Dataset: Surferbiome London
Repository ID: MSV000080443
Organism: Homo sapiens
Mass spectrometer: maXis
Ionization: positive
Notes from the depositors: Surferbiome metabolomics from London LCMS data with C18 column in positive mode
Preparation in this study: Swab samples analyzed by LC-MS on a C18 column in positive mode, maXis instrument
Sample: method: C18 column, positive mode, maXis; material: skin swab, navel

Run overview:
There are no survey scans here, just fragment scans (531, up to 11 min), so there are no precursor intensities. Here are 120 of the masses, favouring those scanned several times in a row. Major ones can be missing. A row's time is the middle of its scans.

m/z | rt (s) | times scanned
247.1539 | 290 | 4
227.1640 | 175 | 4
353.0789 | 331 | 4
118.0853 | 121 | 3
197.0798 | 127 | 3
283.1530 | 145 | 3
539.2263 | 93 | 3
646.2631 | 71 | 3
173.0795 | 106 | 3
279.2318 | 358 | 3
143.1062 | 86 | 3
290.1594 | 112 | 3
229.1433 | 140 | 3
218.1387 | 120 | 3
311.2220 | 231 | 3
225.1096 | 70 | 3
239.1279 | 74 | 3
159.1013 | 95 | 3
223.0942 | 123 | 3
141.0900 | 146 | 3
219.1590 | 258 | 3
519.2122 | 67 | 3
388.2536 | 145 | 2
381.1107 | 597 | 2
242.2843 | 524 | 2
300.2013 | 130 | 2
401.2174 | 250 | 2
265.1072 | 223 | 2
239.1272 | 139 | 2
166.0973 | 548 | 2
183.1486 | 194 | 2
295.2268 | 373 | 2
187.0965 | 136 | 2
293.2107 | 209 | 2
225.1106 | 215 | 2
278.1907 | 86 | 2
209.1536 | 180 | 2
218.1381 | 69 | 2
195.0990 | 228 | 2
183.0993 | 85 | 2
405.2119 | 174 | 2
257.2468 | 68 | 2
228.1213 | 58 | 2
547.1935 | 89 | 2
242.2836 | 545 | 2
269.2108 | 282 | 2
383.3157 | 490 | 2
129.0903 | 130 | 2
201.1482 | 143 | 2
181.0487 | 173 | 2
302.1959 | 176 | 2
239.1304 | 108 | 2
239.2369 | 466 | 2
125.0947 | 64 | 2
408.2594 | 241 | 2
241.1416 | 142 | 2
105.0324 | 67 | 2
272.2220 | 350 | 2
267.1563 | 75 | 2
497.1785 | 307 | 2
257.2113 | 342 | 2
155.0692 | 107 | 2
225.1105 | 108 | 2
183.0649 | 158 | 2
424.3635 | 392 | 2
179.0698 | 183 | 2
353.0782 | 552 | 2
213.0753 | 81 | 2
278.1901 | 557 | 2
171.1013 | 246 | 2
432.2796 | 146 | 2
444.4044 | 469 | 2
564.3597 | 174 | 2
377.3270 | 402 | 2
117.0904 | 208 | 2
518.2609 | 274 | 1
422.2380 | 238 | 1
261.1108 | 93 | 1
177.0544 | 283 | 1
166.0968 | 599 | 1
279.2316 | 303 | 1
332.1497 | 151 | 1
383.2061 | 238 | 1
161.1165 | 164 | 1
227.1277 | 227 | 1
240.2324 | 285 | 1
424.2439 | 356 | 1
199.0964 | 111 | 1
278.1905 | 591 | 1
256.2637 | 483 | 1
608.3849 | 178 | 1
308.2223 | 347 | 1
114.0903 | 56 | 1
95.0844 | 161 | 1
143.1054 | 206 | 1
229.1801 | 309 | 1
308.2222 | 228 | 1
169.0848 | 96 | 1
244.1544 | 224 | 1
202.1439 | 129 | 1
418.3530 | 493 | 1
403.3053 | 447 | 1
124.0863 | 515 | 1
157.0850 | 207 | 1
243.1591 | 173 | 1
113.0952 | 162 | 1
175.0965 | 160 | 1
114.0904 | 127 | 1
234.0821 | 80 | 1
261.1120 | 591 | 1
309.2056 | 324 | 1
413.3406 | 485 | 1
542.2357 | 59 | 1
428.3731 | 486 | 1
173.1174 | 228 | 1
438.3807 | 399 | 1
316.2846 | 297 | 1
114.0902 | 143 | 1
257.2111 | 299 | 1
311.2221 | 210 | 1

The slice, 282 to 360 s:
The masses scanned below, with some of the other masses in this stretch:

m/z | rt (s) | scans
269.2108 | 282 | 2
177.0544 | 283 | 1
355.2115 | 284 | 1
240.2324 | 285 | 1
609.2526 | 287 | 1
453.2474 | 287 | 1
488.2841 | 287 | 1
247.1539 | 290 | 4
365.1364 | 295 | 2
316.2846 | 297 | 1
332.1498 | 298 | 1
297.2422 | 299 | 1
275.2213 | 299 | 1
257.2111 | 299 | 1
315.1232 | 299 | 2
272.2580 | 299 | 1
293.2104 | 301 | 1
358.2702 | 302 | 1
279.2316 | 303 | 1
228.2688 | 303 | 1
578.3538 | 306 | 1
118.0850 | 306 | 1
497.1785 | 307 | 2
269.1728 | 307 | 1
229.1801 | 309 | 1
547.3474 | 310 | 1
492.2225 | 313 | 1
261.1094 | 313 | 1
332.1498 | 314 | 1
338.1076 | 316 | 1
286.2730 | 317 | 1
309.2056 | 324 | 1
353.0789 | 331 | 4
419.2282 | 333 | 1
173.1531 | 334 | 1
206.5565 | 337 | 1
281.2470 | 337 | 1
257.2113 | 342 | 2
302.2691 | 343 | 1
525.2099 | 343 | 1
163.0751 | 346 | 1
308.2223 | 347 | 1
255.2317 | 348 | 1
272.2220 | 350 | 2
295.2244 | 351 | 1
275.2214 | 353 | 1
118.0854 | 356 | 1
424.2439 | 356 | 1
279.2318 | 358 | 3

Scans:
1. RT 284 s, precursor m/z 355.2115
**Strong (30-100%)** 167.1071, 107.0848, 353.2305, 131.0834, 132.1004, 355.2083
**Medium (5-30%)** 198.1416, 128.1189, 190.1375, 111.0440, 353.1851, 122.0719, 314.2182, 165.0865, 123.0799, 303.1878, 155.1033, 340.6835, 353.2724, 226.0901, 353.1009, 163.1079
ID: Tentative composition C19H31O6+. The call may need more than this one scan. Some main peaks are unassigned, so the spectrum may be mixed.

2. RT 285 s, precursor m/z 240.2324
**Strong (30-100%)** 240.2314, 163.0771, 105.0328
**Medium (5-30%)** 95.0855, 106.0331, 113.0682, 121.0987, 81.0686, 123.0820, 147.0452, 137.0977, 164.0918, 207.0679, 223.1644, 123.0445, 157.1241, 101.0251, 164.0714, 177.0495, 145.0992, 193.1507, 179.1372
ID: Fragment formulas: 95.0855 C7H11+, 81.0686 C6H9+. Tentative composition C15H30NO+.

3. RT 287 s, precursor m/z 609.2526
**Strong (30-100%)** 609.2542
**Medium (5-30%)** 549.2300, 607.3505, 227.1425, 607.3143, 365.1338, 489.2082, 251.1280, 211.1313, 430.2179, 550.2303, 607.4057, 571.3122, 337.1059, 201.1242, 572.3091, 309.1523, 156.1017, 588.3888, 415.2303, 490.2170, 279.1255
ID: Precursor loses C2H4O2 to 549.2300. By mass alone: 156.1017 C8H14NO2+.

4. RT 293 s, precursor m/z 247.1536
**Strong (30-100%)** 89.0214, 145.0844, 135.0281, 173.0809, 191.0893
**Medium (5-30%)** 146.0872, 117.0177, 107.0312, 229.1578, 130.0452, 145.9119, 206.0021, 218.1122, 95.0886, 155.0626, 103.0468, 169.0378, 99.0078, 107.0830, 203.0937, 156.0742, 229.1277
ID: Precursor loses C4H8 to 191.0893. Fragments: 173.0809 C8H13O4+, 145.0844 C7H13O3+, 135.0281 C4H7O5+. Tentative composition C12H23O5+. Some main peaks are unassigned, so the spectrum may be mixed.

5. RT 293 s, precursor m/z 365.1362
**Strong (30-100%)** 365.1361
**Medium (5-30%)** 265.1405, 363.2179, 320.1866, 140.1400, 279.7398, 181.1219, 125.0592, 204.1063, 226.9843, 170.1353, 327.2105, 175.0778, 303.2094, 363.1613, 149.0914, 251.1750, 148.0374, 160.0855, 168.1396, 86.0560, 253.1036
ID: Tentative composition C20H22NaO5+. A better scan would help confirm this.

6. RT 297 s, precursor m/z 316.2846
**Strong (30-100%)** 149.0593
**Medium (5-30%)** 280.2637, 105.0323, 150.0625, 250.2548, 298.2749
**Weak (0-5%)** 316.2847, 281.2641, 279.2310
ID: Ion formula C18H38NO3+; adduct and structure open. A better scan would help confirm this.

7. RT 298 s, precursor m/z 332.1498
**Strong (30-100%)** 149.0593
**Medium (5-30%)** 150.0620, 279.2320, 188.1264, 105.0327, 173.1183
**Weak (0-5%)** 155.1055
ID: Tentative composition C18H22NO5+. A better scan would help confirm this.

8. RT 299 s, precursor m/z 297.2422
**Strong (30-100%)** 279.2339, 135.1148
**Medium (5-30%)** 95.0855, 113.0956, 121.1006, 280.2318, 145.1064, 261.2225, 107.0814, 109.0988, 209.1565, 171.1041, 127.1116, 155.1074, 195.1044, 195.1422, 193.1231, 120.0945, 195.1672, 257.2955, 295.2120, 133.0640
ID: Assigned ions: 133.0640 C9H9O+, 127.1116 C8H15O+, 121.1006 C9H13+, 113.0956 C7H13O+, 95.0855 C7H11+. Ion formula C18H33O3+; adduct and structure open.

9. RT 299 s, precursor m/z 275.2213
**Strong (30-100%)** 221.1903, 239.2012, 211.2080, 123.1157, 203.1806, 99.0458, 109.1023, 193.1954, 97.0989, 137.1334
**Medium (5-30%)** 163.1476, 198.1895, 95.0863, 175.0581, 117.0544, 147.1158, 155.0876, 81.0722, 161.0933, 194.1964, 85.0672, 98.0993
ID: Assigned ions: 221.1903 C15H25O+, 193.1954 C14H25+, 163.1476 C12H19+, 123.1157 C9H15+. Ion formula C15H31O4+; adduct and structure open.

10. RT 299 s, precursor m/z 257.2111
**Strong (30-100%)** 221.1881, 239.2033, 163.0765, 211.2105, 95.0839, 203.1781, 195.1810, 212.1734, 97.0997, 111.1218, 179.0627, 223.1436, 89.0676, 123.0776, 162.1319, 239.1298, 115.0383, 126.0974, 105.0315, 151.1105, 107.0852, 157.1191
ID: Precursor loses 2 H2O to 221.1881, 3 H2O to 203.1781. Peaks explained: 221.1881 C15H25O+, 203.1781 C15H23+, 115.0383 C5H7O3+, 107.0852 C8H11+. Ion formula C15H29O3+; adduct and structure open. Some main peaks are unassigned, so the spectrum may be mixed.

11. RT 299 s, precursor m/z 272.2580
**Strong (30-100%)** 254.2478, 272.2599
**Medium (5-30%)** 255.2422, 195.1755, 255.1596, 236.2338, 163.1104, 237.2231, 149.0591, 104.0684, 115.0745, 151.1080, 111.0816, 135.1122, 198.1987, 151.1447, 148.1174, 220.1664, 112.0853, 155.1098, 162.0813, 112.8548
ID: Candidate ion formulas, none certain: C16H34NO2+ 0.41.

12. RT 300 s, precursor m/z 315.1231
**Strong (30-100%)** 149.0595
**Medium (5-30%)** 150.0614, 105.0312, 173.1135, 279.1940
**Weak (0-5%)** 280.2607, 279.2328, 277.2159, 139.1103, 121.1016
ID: Ion C18H19O5+, likely [M+H]+ of C18H18O5; structure open. A better scan would help confirm this.
Candidates for C18H18O5 [M+H]+, with the chance of each:
- Diethylene glycol dibenzoate, O=C(OCCOCCOC(=O)c1ccccc1)c1ccccc1: 29%
- other: 71%

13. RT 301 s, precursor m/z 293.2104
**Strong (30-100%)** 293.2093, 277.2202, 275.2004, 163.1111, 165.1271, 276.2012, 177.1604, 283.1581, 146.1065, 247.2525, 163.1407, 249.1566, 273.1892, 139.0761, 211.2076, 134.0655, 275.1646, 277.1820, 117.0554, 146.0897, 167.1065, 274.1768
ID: Assigned product ions: 275.2004 C18H27O2+, 167.1065 C10H15O2+, 165.1271 C11H17O+, 163.1111 C11H15O+. Tentative composition C18H29O3+. Some main peaks are unassigned, so the spectrum may be mixed.

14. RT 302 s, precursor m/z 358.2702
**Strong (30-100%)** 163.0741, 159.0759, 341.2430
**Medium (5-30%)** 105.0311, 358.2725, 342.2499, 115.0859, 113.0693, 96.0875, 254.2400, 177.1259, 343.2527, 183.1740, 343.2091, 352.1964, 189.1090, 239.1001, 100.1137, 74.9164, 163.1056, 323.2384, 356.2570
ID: Precursor loses NH3 to 341.2430. Assigned ions: 341.2430 C18H33N2O4+, 183.1740 C12H23O+, 177.1259 C12H17O+, 163.0741 C10H11O2+, 159.0759 C6H11N2O3+, 115.0859 C5H11N2O+. Ion C18H36N3O4+, likely [M+H]+ of C18H35N3O4; structure open. Class: Carboxylic acids and derivatives.
Candidates for C18H35N3O4 [M+H]+, with the chance of each:
- Citrulline-C12:0, CCCCCCCCCCCC(=O)NC(CCCNC(N)=O)C(=O)O (in silico): 11%
- other: 89%

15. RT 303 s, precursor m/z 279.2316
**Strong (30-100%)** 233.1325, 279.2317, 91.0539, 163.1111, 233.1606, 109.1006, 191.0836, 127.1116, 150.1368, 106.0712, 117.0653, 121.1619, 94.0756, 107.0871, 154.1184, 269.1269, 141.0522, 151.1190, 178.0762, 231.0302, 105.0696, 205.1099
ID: Fragments: 163.1111 C11H15O+, 109.1006 C8H13+, 91.0539 C7H7+. Tentative composition C18H31O2+. Some main peaks are unassigned, so the spectrum may be mixed.

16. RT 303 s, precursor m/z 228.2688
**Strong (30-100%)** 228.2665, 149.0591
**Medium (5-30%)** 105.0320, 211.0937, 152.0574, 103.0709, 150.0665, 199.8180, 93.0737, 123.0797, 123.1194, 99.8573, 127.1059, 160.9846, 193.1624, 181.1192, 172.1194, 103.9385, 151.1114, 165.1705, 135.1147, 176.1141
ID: Tentative composition C15H34N+. Some main peaks are unassigned, so the spectrum may be mixed.

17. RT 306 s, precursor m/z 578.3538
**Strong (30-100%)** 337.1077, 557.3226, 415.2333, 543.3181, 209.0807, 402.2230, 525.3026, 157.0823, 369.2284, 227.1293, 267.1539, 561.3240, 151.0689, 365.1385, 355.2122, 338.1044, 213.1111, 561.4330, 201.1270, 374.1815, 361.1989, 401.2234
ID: Precursor loses NH3 to 561.3240. Tentative composition C28H52NO11+. A better scan would help confirm this.

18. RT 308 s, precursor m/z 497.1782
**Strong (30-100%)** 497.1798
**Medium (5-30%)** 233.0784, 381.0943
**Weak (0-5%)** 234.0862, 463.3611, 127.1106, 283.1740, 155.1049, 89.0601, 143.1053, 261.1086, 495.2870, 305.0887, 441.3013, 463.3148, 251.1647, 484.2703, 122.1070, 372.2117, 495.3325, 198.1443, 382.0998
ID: Tentative composition C25H30NaO9+.

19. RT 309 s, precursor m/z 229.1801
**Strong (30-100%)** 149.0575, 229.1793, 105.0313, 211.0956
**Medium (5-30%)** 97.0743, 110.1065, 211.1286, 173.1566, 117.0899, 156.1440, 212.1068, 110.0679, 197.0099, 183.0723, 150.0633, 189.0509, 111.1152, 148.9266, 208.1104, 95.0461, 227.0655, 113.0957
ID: Tentative composition C13H25O3+. A better scan would help confirm this. Some main peaks are unassigned, so the spectrum may be mixed.

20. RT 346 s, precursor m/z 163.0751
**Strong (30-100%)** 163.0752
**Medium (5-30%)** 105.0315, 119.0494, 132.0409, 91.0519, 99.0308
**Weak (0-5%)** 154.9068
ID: Tentative composition C10H11O2+.

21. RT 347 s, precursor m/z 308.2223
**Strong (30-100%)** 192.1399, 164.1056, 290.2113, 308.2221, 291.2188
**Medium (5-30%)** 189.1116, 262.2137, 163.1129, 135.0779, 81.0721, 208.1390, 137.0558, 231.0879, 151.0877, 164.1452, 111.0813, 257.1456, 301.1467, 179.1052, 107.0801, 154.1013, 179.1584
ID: Precursor loses H2O to 290.2113. Assigned ions: 290.2113 C18H28NO2+, 164.1056 C10H14NO+. Ion formula C18H30NO3+; adduct and structure open. Some main peaks are unassigned, so the spectrum may be mixed.

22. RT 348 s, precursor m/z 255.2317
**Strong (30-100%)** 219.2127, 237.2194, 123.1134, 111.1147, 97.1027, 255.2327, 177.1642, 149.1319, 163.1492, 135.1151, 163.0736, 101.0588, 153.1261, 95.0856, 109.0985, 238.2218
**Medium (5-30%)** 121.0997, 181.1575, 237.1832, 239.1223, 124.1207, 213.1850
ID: Precursor loses H2O to 237.2194. Fragments: 237.2194 C16H29O+, 101.0588 C5H9O2+. Ion formula C16H31O2+; adduct and structure open. Some main peaks are unassigned, so the spectrum may be mixed.

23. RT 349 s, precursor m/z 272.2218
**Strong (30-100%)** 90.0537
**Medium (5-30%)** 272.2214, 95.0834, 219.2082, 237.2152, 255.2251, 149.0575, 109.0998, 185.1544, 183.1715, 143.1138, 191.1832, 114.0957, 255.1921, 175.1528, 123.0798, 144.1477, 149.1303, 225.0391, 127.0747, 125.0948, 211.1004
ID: Ion formula C15H30NO3+; adduct and structure open.
Candidates for C15H29NO3 [M+H]+, with the chance of each:
- 2-(dodecanoylamino)propanoic acid, CCCCCCCCCCCC(=O)NC(C)C(=O)O: 9%
- N-Dodecanoyl-N-methylglycine, CCCCCCCCCCCC(=O)N(C)CC(=O)O: 4%
- other: 87%

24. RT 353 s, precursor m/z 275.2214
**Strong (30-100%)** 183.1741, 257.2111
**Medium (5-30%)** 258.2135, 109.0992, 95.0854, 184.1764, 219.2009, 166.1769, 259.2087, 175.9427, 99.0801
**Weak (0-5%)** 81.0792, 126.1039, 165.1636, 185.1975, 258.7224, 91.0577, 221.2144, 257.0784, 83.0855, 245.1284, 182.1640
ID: Tentatively the lipid MG 12:0 (C15H30O4, [M+H]+). A better scan would help confirm this.

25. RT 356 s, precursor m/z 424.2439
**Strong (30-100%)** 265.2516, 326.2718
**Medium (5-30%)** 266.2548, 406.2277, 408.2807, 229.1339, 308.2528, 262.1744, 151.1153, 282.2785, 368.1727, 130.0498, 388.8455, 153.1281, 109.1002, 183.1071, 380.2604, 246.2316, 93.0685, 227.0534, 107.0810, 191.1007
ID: Tentative composition C19H39NO7P+. A better scan would help confirm this.

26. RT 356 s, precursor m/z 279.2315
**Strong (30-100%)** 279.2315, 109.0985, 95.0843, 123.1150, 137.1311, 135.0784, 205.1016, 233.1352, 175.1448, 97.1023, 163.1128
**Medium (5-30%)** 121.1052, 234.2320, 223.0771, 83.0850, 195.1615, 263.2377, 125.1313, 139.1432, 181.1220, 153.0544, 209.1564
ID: Assigned product ions: 181.1220 C11H17O2+, 137.1311 C10H17+, 125.1313 C9H17+, 95.0843 C7H11+, 83.0850 C6H11+. Ion formula C18H31O2+; adduct and structure open. Some main peaks are unassigned, so the spectrum may be mixed.

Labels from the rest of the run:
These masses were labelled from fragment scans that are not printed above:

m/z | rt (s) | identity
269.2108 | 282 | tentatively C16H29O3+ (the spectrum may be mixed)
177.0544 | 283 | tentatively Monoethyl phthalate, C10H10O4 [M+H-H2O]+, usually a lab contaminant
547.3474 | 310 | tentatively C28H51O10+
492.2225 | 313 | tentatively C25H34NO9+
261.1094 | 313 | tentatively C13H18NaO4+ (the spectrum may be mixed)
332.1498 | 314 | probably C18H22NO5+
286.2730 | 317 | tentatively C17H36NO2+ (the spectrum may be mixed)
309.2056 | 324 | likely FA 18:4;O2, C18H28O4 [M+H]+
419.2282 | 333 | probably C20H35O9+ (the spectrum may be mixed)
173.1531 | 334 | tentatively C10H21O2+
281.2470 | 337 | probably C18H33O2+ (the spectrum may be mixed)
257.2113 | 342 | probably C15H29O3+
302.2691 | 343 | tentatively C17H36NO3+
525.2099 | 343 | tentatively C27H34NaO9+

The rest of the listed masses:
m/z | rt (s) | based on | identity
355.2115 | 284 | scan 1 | tentatively C19H31O6+ (the spectrum may be mixed)
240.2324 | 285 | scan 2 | tentatively C15H30NO+
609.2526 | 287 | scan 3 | unknown
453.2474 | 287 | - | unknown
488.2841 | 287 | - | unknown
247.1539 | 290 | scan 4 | tentatively C12H23O5+ (the spectrum may be mixed)
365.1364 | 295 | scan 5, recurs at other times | tentatively C20H22NaO5+ (perhaps background, or a peak's tail)
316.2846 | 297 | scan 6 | probably C18H38NO3+
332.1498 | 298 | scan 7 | tentatively C18H22NO5+
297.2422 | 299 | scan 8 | probably C18H33O3+
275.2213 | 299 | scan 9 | probably C15H31O4+
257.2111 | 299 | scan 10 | probably C15H29O3+ (the spectrum may be mixed)
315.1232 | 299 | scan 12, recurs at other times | probably C18H18O5 [M+H]+ (perhaps background, or a peak's tail)
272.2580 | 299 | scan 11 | unknown
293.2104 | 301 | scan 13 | tentatively C18H29O3+ (the spectrum may be mixed)
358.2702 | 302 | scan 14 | probably C18H35N3O4 [M+H]+
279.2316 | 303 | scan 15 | tentatively C18H31O2+ (the spectrum may be mixed)
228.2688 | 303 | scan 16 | tentatively C15H34N+ (the spectrum may be mixed)
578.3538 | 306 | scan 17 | tentatively C28H52NO11+
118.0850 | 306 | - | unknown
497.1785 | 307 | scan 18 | tentatively C25H30NaO9+
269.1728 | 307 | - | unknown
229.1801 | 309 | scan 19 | tentatively C13H25O3+ (the spectrum may be mixed)
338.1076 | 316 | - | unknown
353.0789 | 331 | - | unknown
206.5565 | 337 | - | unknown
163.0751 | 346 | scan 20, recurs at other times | tentatively C10H11O2+ (perhaps background, or a peak's tail)
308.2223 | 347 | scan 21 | probably C18H30NO3+ (the spectrum may be mixed)
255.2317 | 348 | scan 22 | probably C16H31O2+ (the spectrum may be mixed)
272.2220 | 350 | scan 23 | C15H30NO3+
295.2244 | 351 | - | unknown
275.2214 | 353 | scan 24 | tentatively MG 12:0, C15H30O4 [M+H]+
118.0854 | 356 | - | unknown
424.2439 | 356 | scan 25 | tentatively C19H39NO7P+
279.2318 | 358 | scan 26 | probably C18H31O2+ (the spectrum may be mixed)